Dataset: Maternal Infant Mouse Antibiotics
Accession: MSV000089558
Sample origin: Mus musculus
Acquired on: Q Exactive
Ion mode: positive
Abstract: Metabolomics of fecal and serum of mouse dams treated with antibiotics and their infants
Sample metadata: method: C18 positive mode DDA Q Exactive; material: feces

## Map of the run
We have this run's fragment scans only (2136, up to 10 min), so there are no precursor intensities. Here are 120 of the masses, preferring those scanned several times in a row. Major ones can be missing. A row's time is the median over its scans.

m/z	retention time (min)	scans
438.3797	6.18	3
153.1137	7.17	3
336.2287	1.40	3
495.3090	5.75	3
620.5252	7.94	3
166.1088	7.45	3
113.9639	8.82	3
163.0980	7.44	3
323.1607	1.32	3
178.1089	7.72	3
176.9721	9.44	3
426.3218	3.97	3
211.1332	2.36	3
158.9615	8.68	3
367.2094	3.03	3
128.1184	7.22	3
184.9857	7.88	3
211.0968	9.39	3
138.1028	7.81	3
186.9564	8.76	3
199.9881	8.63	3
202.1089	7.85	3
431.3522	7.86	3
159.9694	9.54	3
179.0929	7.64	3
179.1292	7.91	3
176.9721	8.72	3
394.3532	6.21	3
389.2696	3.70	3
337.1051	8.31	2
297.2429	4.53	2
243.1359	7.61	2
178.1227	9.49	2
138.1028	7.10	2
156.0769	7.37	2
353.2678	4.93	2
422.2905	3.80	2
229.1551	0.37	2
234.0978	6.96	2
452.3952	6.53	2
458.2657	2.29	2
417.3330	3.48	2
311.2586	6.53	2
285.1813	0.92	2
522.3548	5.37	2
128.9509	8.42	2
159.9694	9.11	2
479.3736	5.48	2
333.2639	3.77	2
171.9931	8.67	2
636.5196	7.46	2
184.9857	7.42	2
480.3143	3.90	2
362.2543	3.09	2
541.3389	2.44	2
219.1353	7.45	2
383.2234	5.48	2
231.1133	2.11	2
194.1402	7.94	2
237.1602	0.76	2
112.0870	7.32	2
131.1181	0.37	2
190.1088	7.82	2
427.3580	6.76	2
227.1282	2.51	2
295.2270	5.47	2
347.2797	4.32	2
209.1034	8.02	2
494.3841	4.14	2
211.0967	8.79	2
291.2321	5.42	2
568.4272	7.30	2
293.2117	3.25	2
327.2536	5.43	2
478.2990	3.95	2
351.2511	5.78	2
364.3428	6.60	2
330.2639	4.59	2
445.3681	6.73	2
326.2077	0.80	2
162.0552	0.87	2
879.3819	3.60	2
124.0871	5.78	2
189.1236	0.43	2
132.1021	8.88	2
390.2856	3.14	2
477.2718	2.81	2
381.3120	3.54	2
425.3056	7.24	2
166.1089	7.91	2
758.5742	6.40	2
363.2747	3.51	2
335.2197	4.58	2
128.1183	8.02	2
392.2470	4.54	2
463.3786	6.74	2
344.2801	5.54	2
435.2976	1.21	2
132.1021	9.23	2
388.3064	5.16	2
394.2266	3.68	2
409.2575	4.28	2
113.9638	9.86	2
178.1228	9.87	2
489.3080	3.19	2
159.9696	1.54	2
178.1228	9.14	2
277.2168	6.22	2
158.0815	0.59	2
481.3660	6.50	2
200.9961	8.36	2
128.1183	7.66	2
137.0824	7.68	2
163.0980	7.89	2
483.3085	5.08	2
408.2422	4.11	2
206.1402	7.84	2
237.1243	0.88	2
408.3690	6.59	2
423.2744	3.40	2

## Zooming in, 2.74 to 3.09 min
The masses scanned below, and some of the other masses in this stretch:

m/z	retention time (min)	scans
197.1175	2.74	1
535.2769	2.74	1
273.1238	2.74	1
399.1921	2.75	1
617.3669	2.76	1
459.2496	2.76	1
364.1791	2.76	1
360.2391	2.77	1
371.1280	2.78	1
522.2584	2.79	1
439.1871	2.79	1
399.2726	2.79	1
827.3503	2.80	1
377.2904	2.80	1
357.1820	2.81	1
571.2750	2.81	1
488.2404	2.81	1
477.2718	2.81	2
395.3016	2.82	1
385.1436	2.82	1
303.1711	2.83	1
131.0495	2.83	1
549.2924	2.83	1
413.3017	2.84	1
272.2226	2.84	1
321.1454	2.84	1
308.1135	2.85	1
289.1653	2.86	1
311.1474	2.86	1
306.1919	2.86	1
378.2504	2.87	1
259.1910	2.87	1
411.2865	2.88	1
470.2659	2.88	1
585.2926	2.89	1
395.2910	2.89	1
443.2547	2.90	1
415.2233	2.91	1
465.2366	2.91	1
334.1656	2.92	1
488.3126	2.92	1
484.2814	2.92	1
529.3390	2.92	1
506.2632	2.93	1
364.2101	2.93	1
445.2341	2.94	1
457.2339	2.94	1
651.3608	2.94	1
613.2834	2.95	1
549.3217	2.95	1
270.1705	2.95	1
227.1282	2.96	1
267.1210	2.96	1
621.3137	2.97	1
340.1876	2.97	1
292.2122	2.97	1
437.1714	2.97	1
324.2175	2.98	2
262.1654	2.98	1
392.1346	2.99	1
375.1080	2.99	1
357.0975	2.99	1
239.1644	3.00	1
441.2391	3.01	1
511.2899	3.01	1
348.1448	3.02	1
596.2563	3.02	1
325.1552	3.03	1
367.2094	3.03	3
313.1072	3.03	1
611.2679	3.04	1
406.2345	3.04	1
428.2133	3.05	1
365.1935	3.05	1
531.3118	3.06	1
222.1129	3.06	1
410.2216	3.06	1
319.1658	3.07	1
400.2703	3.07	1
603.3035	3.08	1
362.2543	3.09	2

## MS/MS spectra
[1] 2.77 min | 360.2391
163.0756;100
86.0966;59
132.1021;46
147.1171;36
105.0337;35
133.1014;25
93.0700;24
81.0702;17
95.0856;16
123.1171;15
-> Tentative composition C18H34NO6+. This ion alone may not settle the call. Estimated probability 0.68.
Annotated peaks: m/z 163.0756 C10H11O2+; m/z 147.1171 C11H15+; m/z 133.1014 C10H13+; m/z 132.1021 C6H14NO2+; m/z 123.1171 C9H15+; m/z 105.0337 C7H5O+; m/z 95.0856 C7H11+; m/z 93.0700 C7H9+; m/z 86.0966 C5H12N+; m/z 81.0702 C6H9+

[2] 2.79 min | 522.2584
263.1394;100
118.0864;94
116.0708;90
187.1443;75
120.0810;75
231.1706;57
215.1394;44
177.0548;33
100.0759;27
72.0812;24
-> Likely formula C27H37N3O6 ([M+Na]+, ion C27H37N3NaO6+). This ion alone may not settle the call. Estimated probability 0.74.
Annotated peaks: m/z 263.1394 C14H19N2O3+; m/z 231.1706 C11H23N2O3+; m/z 215.1394 C10H19N2O3+; m/z 187.1443 C9H19N2O2+; m/z 177.0548 C10H9O3+; m/z 120.0810 C8H10N+; m/z 118.0864 C5H12NO2+; m/z 116.0708 C5H10NO2+; m/z 100.0759 C5H10NO+; m/z 72.0812 C4H10N+

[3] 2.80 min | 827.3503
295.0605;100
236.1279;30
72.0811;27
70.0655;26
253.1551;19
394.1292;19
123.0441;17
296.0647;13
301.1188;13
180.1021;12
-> Fragments with one fitting formula: 123.0441 C7H7O2+, 72.0811 C4H10N+, 70.0655 C4H8N+. No confident formula. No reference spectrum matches.

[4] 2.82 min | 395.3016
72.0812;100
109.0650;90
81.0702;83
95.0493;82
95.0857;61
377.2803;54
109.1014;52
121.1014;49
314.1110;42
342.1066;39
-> Fragments with one fitting formula: 109.1014 C8H13+, 109.0650 C7H9O+, 95.0857 C7H11+, 95.0493 C6H7O+, 81.0702 C6H9+, 72.0812 C4H10N+. Tentative formulas, best first: C21H39N4O3+ 0.15. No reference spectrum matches.

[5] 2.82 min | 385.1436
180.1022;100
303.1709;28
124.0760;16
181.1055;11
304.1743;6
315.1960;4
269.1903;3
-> Fragments with one fitting formula: 124.0760 C7H10NO+. Tentative formulas, best first: C17H25N2O6S+ 0.13. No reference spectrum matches.

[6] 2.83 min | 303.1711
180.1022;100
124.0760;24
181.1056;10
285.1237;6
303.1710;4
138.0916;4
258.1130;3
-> Tentative composition C17H23N2O3+. Estimated probability 0.53.
Annotated peaks: m/z 303.1710 C17H23N2O3+ precursor; m/z 180.1022 C10H14NO2+; m/z 138.0916 C8H12NO+; m/z 124.0760 C7H10NO+

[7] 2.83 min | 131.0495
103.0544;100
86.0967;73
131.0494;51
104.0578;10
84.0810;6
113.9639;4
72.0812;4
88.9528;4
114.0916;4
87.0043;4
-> Precursor loses CO to 103.0544. Fragments with one fitting formula: 103.0544 C8H7+, 84.0810 C5H10N+. No confident formula. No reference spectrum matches.

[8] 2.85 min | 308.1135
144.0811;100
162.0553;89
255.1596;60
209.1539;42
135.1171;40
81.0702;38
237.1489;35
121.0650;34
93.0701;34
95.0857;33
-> Precursor loses C6H10O4 to 162.0553. Fragments with one fitting formula: 144.0811 C10H10N+, 135.1171 C10H15+, 121.0650 C8H9O+, 95.0857 C7H11+, 93.0701 C7H9+, 81.0702 C6H9+. No confident formula. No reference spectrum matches.

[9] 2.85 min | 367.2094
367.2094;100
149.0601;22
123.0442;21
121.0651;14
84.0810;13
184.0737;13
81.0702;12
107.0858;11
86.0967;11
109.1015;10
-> Fragments with one fitting formula: 123.0442 C7H7O2+, 121.0651 C8H9O+, 109.1015 C8H13+, 107.0858 C8H11+, 86.0967 C5H12N+, 84.0810 C5H10N+, 81.0702 C6H9+. No confident formula. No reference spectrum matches.

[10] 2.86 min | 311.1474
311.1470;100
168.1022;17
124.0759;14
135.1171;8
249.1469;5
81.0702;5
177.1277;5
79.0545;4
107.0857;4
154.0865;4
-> Fragments with one fitting formula: 168.1022 C9H14NO2+, 154.0865 C8H12NO2+, 135.1171 C10H15+, 124.0759 C7H10NO+, 107.0857 C8H11+, 81.0702 C6H9+, 79.0545 C6H7+. No confident formula. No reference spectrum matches.

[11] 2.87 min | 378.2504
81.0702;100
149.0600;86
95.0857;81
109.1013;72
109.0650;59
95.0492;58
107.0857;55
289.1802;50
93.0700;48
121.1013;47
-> Tentative composition C18H36NO7+. Estimated probability 0.83.
Annotated peaks: m/z 289.1802 C18H25O3+; m/z 149.0600 C9H9O2+; m/z 109.1013 C8H13+; m/z 109.0650 C7H9O+; m/z 107.0857 C8H11+; m/z 95.0857 C7H11+; m/z 95.0492 C6H7O+; m/z 93.0700 C7H9+; m/z 81.0702 C6H9+

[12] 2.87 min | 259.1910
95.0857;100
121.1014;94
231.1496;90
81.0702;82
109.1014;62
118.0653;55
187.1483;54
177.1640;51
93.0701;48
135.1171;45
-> Fragments with one fitting formula: 118.0653 C8H8N+, 109.1014 C8H13+, 95.0857 C7H11+, 81.0702 C6H9+. No confident formula. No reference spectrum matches.

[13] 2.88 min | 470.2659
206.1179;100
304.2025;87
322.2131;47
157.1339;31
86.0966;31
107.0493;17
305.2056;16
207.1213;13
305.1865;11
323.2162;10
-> Tentative composition C26H36N3O5+. Estimated probability 0.57.
Structure candidates for C26H35N3O5 [M+H]+, most likely first: O=CNCCCCN(CCCNC(=O)CCc1ccc(O)cc1)C(=O)CCc1ccc(O)cc1 (in silico) 0.13; other 0.87
Annotated peaks: m/z 322.2131 C17H28N3O3+; m/z 305.1865 C17H25N2O3+; m/z 304.2025 C17H26N3O2+; m/z 206.1179 C12H16NO2+; m/z 157.1339 C8H17N2O+; m/z 107.0493 C7H7O+; m/z 86.0966 C5H12N+

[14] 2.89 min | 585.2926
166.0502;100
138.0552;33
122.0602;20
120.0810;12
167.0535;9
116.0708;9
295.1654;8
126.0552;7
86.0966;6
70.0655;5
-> Tentative composition C30H41N4O8+. This ion alone may not settle the call. Estimated probability 0.80.
Annotated peaks: m/z 295.1654 C15H23N2O4+; m/z 166.0502 C8H8NO3+; m/z 138.0552 C7H8NO2+; m/z 126.0552 C6H8NO2+; m/z 122.0602 C7H8NO+; m/z 120.0810 C8H10N+; m/z 116.0708 C5H10NO2+; m/z 86.0966 C5H12N+; m/z 70.0655 C4H8N+

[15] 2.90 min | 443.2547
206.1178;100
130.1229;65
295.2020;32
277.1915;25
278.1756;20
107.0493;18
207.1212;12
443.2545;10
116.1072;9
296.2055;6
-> Likely formula C25H34N2O5 ([M+H]+, ion C25H35N2O5+). Estimated probability 0.81.
Structure candidates for C25H34N2O5 [M+H]+, most likely first: O=C(CCc1ccc(O)cc1)NCCCN(CCCCO)C(=O)CCc1ccc(O)cc1 (in silico) 0.18; other 0.82
Annotated peaks: m/z 443.2545 C25H35N2O5+ precursor; m/z 295.2020 C16H27N2O3+; m/z 278.1756 C16H24NO3+; m/z 277.1915 C16H25N2O2+; m/z 206.1178 C12H16NO2+; m/z 130.1229 C7H16NO+; m/z 116.1072 C6H14NO+; m/z 107.0493 C7H7O+

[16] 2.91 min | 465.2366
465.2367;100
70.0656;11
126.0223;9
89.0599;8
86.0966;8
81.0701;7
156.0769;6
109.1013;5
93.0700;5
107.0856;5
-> Appears at about the same time as scan 15, and the two masses fit one molecule, C25H34N2O5, as [M+H]+ there and [M+Na]+ here. That would make the ion C25H34N2NaO5+.
Annotated peaks: m/z 465.2367 C25H34N2NaO5+ precursor; m/z 109.1013 C8H13+; m/z 107.0856 C8H11+; m/z 93.0700 C7H9+; m/z 86.0966 C5H12N+; m/z 81.0701 C6H9+; m/z 70.0656 C4H8N+

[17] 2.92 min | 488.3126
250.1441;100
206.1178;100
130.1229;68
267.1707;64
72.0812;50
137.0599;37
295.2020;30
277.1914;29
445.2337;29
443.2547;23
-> Tentative composition C23H48NNaO6P+. This spectrum alone may not be enough to confirm it. Estimated probability 0.73.
Annotated peaks: m/z 443.2547 C21H41NaO6P+; m/z 250.1441 C14H20NO3+; m/z 206.1178 C12H16NO2+; m/z 137.0599 C8H9O2+; m/z 130.1229 C7H16NO+; m/z 72.0812 C4H10N+

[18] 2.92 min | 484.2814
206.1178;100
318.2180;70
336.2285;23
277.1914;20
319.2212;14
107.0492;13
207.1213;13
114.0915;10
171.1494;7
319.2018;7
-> [M+H]+ of C27H37N3O5; best candidate, uncertain: CC(=O)NCCCCN(CCCNC(=O)CCc1ccc(O)cc1)C(=O)CCc1ccc(O)cc1. Estimated probability 0.66. Likely class: Phenols.
Structure candidates for C27H37N3O5 [M+H]+, most likely first: CC(=O)NCCCCN(CCCNC(=O)CCc1ccc(O)cc1)C(=O)CCc1ccc(O)cc1 0.66; other 0.34
Annotated peaks: m/z 336.2285 C18H30N3O3+; m/z 319.2018 C18H27N2O3+; m/z 318.2180 C18H28N3O2+; m/z 277.1914 C16H25N2O2+; m/z 206.1178 C12H16NO2+; m/z 171.1494 C9H19N2O+; m/z 114.0915 C6H12NO+; m/z 107.0492 C7H7O+

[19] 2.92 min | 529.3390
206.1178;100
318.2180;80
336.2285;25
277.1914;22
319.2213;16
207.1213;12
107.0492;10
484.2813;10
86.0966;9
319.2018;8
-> Fragments with one fitting formula: 107.0492 C7H7O+, 86.0966 C5H12N+. Tentative formulas, best first: C29H45N4O5+ 0.12. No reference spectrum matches.

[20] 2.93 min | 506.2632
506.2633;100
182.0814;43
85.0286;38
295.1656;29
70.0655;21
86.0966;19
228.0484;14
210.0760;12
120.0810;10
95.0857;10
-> Elutes with scan 18, and together they fit one molecule, C27H37N3O5, as [M+H]+ there and [M+Na]+ here. [M+Na]+ of C27H37N3O5; best candidate, uncertain: CC(=O)NCCCCN(CCCNC(=O)CCc1ccc(O)cc1)C(=O)CCc1ccc(O)cc1. This ion alone may not settle the call. Estimated probability 0.60.
Annotated peaks: m/z 506.2633 C27H37N3NaO5+ precursor; m/z 295.1656 C15H23N2O4+; m/z 210.0760 C10H12NO4+; m/z 182.0814 C9H12NO3+; m/z 120.0810 C8H10N+; m/z 95.0857 C7H11+; m/z 86.0966 C5H12N+; m/z 85.0286 C4H5O2+; m/z 70.0655 C4H8N+

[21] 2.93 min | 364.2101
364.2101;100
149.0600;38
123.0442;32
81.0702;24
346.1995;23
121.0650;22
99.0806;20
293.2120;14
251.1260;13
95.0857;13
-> Tentative composition C18H31NNaO5+. This scan alone may not settle the call. Estimated probability 0.77.
Annotated peaks: m/z 364.2101 C18H31NNaO5+ precursor; m/z 346.1995 C18H29NNaO4+; m/z 293.2120 C18H29O3+; m/z 251.1260 C12H20NaO4+; m/z 149.0600 C9H9O2+; m/z 123.0442 C7H7O2+; m/z 121.0650 C8H9O+; m/z 99.0806 C6H11O+; m/z 95.0857 C7H11+; m/z 81.0702 C6H9+

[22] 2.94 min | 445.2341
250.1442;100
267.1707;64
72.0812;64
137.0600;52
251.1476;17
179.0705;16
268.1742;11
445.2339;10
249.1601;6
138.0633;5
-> [M+H]+ of C24H32N2O6; best candidate, uncertain: JBIR-94, COc1cc(CCC(=O)NCCCCNC(=O)CCc2ccc(O)c(OC)c2)ccc1O. Estimated probability 0.70. Likely class: Phenols.
Structure candidates for C24H32N2O6 [M+H]+, most likely first: JBIR-94, COc1cc(CCC(=O)NCCCCNC(=O)CCc2ccc(O)c(OC)c2)ccc1O 0.70; other 0.30
Annotated peaks: m/z 445.2339 C24H33N2O6+ precursor; m/z 267.1707 C14H23N2O3+; m/z 250.1442 C14H20NO3+; m/z 249.1601 C14H21N2O2+; m/z 179.0705 C10H11O3+; m/z 137.0600 C8H9O2+; m/z 72.0812 C4H10N+

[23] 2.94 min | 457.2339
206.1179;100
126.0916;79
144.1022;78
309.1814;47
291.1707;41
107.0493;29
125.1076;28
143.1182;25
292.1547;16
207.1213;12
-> Tentative composition C25H33N2O6+. Estimated probability 0.50.
Structure candidates for C25H32N2O6 [M+H]+, most likely first: O=C(O)CCCN(CCCNC(=O)CCc1ccc(O)cc1)C(=O)CCc1ccc(O)cc1 (in silico) 0.12; other 0.88
Annotated peaks: m/z 309.1814 C16H25N2O4+; m/z 292.1547 C16H22NO4+; m/z 291.1707 C16H23N2O3+; m/z 206.1179 C12H16NO2+; m/z 144.1022 C7H14NO2+; m/z 143.1182 C7H15N2O+; m/z 126.0916 C7H12NO+; m/z 125.1076 C7H13N2+; m/z 107.0493 C7H7O+

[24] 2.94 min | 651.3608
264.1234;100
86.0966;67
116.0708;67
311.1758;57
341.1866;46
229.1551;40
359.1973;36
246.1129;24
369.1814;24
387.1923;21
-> Likely formula C32H50N4O10 ([M+H]+, ion C32H51N4O10+). Estimated probability 0.86.
Annotated peaks: m/z 387.1923 C21H27N2O5+; m/z 369.1814 C21H25N2O4+; m/z 359.1973 C20H27N2O4+; m/z 341.1866 C20H25N2O3+; m/z 311.1758 C19H23N2O2+; m/z 264.1234 C14H18NO4+; m/z 246.1129 C14H16NO3+; m/z 229.1551 C11H21N2O3+; m/z 116.0708 C5H10NO2+; m/z 86.0966 C5H12N+

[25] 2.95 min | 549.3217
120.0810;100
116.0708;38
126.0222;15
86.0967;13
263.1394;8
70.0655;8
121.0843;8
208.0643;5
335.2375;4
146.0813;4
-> Tentative composition C26H49N2O8S+. This ion alone may not settle the call. Estimated probability 0.70.
Annotated peaks: m/z 263.1394 C14H19N2O3+; m/z 208.0643 C7H14NO4S+; m/z 126.0222 C2H8NO3S+; m/z 120.0810 C8H10N+; m/z 116.0708 C5H10NO2+; m/z 86.0967 C5H12N+; m/z 70.0655 C4H8N+

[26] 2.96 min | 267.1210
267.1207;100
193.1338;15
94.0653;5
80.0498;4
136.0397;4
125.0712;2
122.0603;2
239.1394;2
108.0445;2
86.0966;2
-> Fragments with one fitting formula: 125.0712 C6H9N2O+, 122.0603 C7H8NO+, 108.0445 C6H6NO+, 94.0653 C6H8N+, 86.0966 C5H12N+, 80.0498 C5H6N+. No confident formula. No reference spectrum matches.

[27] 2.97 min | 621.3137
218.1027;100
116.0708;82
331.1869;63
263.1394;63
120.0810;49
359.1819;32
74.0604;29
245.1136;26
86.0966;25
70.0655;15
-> Likely formula C30H44N4O10 ([M+H]+, ion C30H45N4O10+). Estimated probability 0.81.
Annotated peaks: m/z 359.1819 C16H27N2O7+; m/z 331.1869 C15H27N2O6+; m/z 263.1394 C14H19N2O3+; m/z 245.1136 C10H17N2O5+; m/z 218.1027 C9H16NO5+; m/z 120.0810 C8H10N+; m/z 116.0708 C5H10NO2+; m/z 86.0966 C5H12N+; m/z 74.0604 C3H8NO+; m/z 70.0655 C4H8N+

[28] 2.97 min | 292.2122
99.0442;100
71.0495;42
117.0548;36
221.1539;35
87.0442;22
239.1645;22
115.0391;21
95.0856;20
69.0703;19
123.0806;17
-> Tentatively the lipid FA 14:1;O3 (C14H26O5, [M+NH4]+). Estimated probability 0.72.
Annotated peaks: m/z 239.1645 C14H23O3+; m/z 221.1539 C14H21O2+; m/z 123.0806 C8H11O+; m/z 117.0548 C5H9O3+; m/z 115.0391 C5H7O3+; m/z 99.0442 C5H7O2+; m/z 95.0856 C7H11+; m/z 87.0442 C4H7O2+; m/z 71.0495 C4H7O+; m/z 69.0703 C5H9+

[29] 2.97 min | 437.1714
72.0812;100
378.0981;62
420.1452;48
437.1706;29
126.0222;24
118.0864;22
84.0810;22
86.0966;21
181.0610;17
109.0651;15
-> Precursor loses NH3 to 420.1452, C3H9N to 378.0981. Tentative formulas, best first: C24H25N2O6+ 0.83; C16H29N4O8S+ 0.12. Under C24H25N2O6+: assigned product ions: 420.1452 C24H22NO6+, 378.0981 C21H16NO6+, 181.0610 C8H9N2O3+, 118.0864 C5H12NO2+, 109.0651 C7H9O+, 86.0966 C5H12N+, 84.0810 C5H10N+, 72.0812 C4H10N+. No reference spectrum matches.

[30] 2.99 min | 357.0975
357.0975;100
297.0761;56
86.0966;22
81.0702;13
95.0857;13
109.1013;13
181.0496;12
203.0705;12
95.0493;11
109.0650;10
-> Precursor loses C2H4O2 to 297.0761. Fragments with one fitting formula: 109.1013 C8H13+, 109.0650 C7H9O+, 95.0857 C7H11+, 95.0493 C6H7O+, 86.0966 C5H12N+, 81.0702 C6H9+. No confident formula. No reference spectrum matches.

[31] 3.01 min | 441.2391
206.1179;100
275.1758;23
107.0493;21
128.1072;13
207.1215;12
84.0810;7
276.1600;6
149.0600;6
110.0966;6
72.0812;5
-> Tentative composition C25H33N2O5+. This ion alone may not settle the call. Estimated probability 0.67.
Annotated peaks: m/z 276.1600 C16H22NO3+; m/z 275.1758 C16H23N2O2+; m/z 206.1179 C12H16NO2+; m/z 149.0600 C9H9O2+; m/z 128.1072 C7H14NO+; m/z 110.0966 C7H12N+; m/z 107.0493 C7H7O+; m/z 84.0810 C5H10N+; m/z 72.0812 C4H10N+

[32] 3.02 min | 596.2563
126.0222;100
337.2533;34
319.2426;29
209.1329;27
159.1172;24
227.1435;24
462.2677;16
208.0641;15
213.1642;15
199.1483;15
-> Likely formula C26H45NO10S2 ([M+H]+, ion C26H46NO10S2+). Estimated probability 0.97. Likely class: Steroids and steroid derivatives.
Structure candidates for C26H45NO10S2 [M+H]+, most likely first: CC(CCC(=O)NCCS(=O)(=O)O)C1CCC2C3C(OS(=O)(=O)O)CC4CC(O)CCC4(C)C3CC(O)C12C 0.10; 3-Sulfocholyltaurine, CC(CCC(=O)NCCS(=O)(=O)O)C1CCC2C3C(O)CC4CC(OS(=O)(=O)O)CCC4(C)C3CC(O)C12C 0.07; other 0.83
Annotated peaks: m/z 337.2533 C24H33O+; m/z 319.2426 C24H31+; m/z 227.1435 C16H19O+; m/z 213.1642 C16H21+; m/z 209.1329 C16H17+; m/z 208.0641 C7H14NO4S+; m/z 199.1483 C15H19+; m/z 159.1172 C12H15+; m/z 126.0222 C2H8NO3S+

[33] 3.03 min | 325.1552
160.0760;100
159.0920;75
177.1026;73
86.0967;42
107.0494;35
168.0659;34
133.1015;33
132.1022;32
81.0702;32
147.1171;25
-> Tentative composition C19H21N2O3+. Estimated probability 0.86. Likely class: Indoles and derivatives.
Annotated peaks: m/z 177.1026 C10H13N2O+; m/z 168.0659 C8H10NO3+; m/z 160.0760 C10H10NO+; m/z 159.0920 C10H11N2+; m/z 147.1171 C11H15+; m/z 133.1015 C10H13+; m/z 132.1022 C6H14NO2+; m/z 107.0494 C7H7O+; m/z 86.0967 C5H12N+; m/z 81.0702 C6H9+

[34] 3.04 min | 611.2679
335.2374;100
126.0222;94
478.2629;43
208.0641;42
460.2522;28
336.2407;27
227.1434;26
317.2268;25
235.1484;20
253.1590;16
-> Likely formula C26H43NO10S2 ([M+NH4]+, ion C26H47N2O10S2+). Estimated probability 0.83. Likely class: Steroids and steroid derivatives.
Annotated peaks: m/z 227.1434 C16H19O+; m/z 208.0641 C7H14NO4S+; m/z 126.0222 C2H8NO3S+

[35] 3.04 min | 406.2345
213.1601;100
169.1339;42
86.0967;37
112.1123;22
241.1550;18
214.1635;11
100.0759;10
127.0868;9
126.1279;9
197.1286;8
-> Likely formula C21H31N3O5 ([M+H]+, ion C21H32N3O5+). Estimated probability 0.77.
Annotated peaks: m/z 241.1550 C12H21N2O3+; m/z 213.1601 C11H21N2O2+; m/z 197.1286 C10H17N2O2+; m/z 169.1339 C9H17N2O+; m/z 127.0868 C6H11N2O+; m/z 126.1279 C8H16N+; m/z 112.1123 C7H14N+; m/z 100.0759 C5H10NO+; m/z 86.0967 C5H12N+

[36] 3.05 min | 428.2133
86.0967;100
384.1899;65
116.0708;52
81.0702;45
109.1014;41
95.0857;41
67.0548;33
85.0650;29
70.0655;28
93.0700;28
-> Fragments with one fitting formula: 116.0708 C5H10NO2+, 109.1014 C8H13+, 95.0857 C7H11+, 93.0700 C7H9+, 86.0967 C5H12N+, 85.0650 C5H9O+, 81.0702 C6H9+, 70.0655 C4H8N+, 67.0548 C5H7+. No confident formula. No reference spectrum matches.

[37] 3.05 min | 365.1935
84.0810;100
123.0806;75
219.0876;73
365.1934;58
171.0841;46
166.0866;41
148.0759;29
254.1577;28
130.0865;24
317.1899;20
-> Precursor loses CH4S to 317.1899. Fragments with one fitting formula: 166.0866 C9H12NO2+, 130.0865 C6H12NO2+, 123.0806 C8H11O+, 84.0810 C5H10N+. Tentative formulas, best first: C16H33N2O3S2+ 0.23. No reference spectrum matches.

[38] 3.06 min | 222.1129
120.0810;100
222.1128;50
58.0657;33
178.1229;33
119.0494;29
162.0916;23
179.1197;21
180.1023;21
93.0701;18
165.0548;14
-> Likely formula C12H15NO3 ([M+H]+, ion C12H16NO3+). Estimated probability 0.82.
Annotated peaks: m/z 222.1128 C12H16NO3+ precursor; m/z 180.1023 C10H14NO2+; m/z 178.1229 C11H16NO+; m/z 165.0548 C9H9O3+; m/z 162.0916 C10H12NO+; m/z 120.0810 C8H10N+; m/z 119.0494 C8H7O+; m/z 93.0701 C7H9+; m/z 58.0657 C3H8N+

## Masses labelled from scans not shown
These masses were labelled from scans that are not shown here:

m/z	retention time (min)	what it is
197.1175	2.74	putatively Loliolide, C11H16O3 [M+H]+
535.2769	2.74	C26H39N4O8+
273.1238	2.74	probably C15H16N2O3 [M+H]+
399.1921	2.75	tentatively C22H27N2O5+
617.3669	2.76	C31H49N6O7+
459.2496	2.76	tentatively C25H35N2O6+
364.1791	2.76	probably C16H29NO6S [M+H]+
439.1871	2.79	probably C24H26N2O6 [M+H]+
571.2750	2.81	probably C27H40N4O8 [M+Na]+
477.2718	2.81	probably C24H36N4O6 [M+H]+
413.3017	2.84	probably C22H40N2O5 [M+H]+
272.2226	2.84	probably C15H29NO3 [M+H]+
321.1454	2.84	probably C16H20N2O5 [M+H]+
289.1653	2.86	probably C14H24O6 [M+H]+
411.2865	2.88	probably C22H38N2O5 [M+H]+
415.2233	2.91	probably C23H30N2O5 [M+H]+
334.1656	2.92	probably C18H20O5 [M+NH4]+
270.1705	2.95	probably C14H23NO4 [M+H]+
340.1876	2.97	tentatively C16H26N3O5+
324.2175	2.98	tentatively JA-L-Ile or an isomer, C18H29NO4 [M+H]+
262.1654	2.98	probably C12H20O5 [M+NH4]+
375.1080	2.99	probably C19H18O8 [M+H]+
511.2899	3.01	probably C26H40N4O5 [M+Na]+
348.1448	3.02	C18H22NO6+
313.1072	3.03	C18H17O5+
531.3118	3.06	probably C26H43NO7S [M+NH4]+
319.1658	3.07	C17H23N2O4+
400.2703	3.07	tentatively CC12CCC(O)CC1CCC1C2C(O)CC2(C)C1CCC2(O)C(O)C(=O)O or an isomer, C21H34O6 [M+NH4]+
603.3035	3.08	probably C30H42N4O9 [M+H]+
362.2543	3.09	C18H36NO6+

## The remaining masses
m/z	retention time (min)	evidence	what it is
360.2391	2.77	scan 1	tentatively C18H34NO6+
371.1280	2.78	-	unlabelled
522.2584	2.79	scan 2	probably C27H37N3O6 [M+Na]+
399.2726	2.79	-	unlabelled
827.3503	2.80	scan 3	unlabelled
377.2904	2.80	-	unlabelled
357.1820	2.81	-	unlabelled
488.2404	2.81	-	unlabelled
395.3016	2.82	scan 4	unlabelled
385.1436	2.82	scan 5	unlabelled
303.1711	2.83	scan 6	tentatively C17H23N2O3+
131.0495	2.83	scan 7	unlabelled
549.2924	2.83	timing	probably [M+H]+ of the molecule that gives 571.2750 (C27H40N4O8)
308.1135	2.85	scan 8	unlabelled
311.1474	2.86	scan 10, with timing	probably [M+Na]+ of the molecule that gives 289.1653 (C14H24O6)
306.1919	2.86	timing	probably [M+NH4]+ of the molecule that gives 289.1653 (C14H24O6)
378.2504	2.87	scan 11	tentatively C18H36NO7+
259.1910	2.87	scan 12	unlabelled
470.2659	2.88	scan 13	tentatively C26H36N3O5+
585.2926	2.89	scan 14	tentatively C30H41N4O8+
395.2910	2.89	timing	probably [M+H-H2O]+ of the molecule that gives 413.3017 (C22H40N2O5)
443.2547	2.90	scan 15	probably C25H34N2O5 [M+H]+
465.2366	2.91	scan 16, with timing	probably [M+Na]+ of the molecule that gives 443.2547 (C25H34N2O5)
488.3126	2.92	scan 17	tentatively C23H48NNaO6P+
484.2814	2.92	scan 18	tentatively CC(=O)NCCCCN(CCCNC(=O)CCc1ccc(O)cc1)C(=O)CCc1ccc(O)cc1, C27H37N3O5 [M+H]+
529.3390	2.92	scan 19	unlabelled
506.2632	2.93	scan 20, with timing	probably [M+Na]+ of the molecule that gives 484.2814 (C27H37N3O5)
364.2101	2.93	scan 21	tentatively C18H31NNaO5+
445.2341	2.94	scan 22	tentatively JBIR-94, C24H32N2O6 [M+H]+
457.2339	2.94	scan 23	tentatively C25H33N2O6+
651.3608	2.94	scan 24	probably C32H50N4O10 [M+H]+
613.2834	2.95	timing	probably [M+NH4]+ of the molecule that gives 596.2563 (C26H45NO10S2)
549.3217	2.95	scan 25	tentatively C26H49N2O8S+
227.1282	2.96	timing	probably [M+H-H2O]+ of the molecule that gives 262.1654 (C12H20O5)
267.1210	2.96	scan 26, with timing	probably [M+Na]+ of the molecule that gives 262.1654 (C12H20O5)
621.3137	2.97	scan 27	probably C30H44N4O10 [M+H]+
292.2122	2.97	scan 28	tentatively FA 14:1;O3, C14H26O5 [M+NH4]+
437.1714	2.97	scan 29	unlabelled
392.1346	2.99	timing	probably [M+NH4]+ of the molecule that gives 375.1080 (C19H18O8)
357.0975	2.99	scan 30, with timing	probably [M+H-H2O]+ of the molecule that gives 375.1080 (C19H18O8)
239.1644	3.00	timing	probably [M+H-2H2O]+ of the molecule that gives 292.2122 (tentatively FA 14:1;O3)
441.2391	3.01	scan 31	tentatively C25H33N2O5+
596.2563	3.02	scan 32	probably C26H45NO10S2 [M+H]+
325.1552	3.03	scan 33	tentatively C19H21N2O3+
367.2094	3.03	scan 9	unlabelled
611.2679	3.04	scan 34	probably C26H43NO10S2 [M+NH4]+
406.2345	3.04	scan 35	probably C21H31N3O5 [M+H]+
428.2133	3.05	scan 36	unlabelled
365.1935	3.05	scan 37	unlabelled
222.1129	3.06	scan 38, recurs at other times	probably C12H15NO3 [M+H]+ (perhaps background, or a peak's tail)
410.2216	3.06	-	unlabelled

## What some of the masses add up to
- At 2.81 min, 2 masses probably come from one molecule, C27H40N4O8: 571.2750 [M+Na]+ and 549.2924 [M+H]+.
- At 2.84 min, 2 masses probably come from one molecule, C22H40N2O5: 413.3017 [M+H]+ and 395.2910 [M+H-H2O]+.
- At 2.86 min, 3 masses probably come from one molecule, C14H24O6: 289.1653 [M+H]+, 311.1474 [M+Na]+ and 306.1919 [M+NH4]+.
- At 2.90 min, 2 masses probably come from one molecule, C25H34N2O5: 443.2547 [M+H]+ and 465.2366 [M+Na]+.
- At 2.92 min, 2 masses probably come from one molecule, tentatively CC(=O)NCCCCN(CCCNC(=O)CCc1ccc(O)cc1)C(=O)CCc1ccc(O)cc1 (C27H37N3O5): 484.2814 [M+H]+ and 506.2632 [M+Na]+.
- At 2.97 min, 2 masses probably come from one molecule, tentatively FA 14:1;O3 (C14H26O5): 292.2122 [M+NH4]+ and 239.1644 [M+H-2H2O]+.
- At 2.98 min, 3 masses probably come from one molecule, C12H20O5: 262.1654 [M+NH4]+, 267.1210 [M+Na]+ and 227.1282 [M+H-H2O]+.
- At 2.99 min, 3 masses probably come from one molecule, C19H18O8: 375.1080 [M+H]+, 392.1346 [M+NH4]+ and 357.0975 [M+H-H2O]+.
- At 3.02 min, 2 masses probably come from one molecule, C26H45NO10S2: 596.2563 [M+H]+ and 613.2834 [M+NH4]+.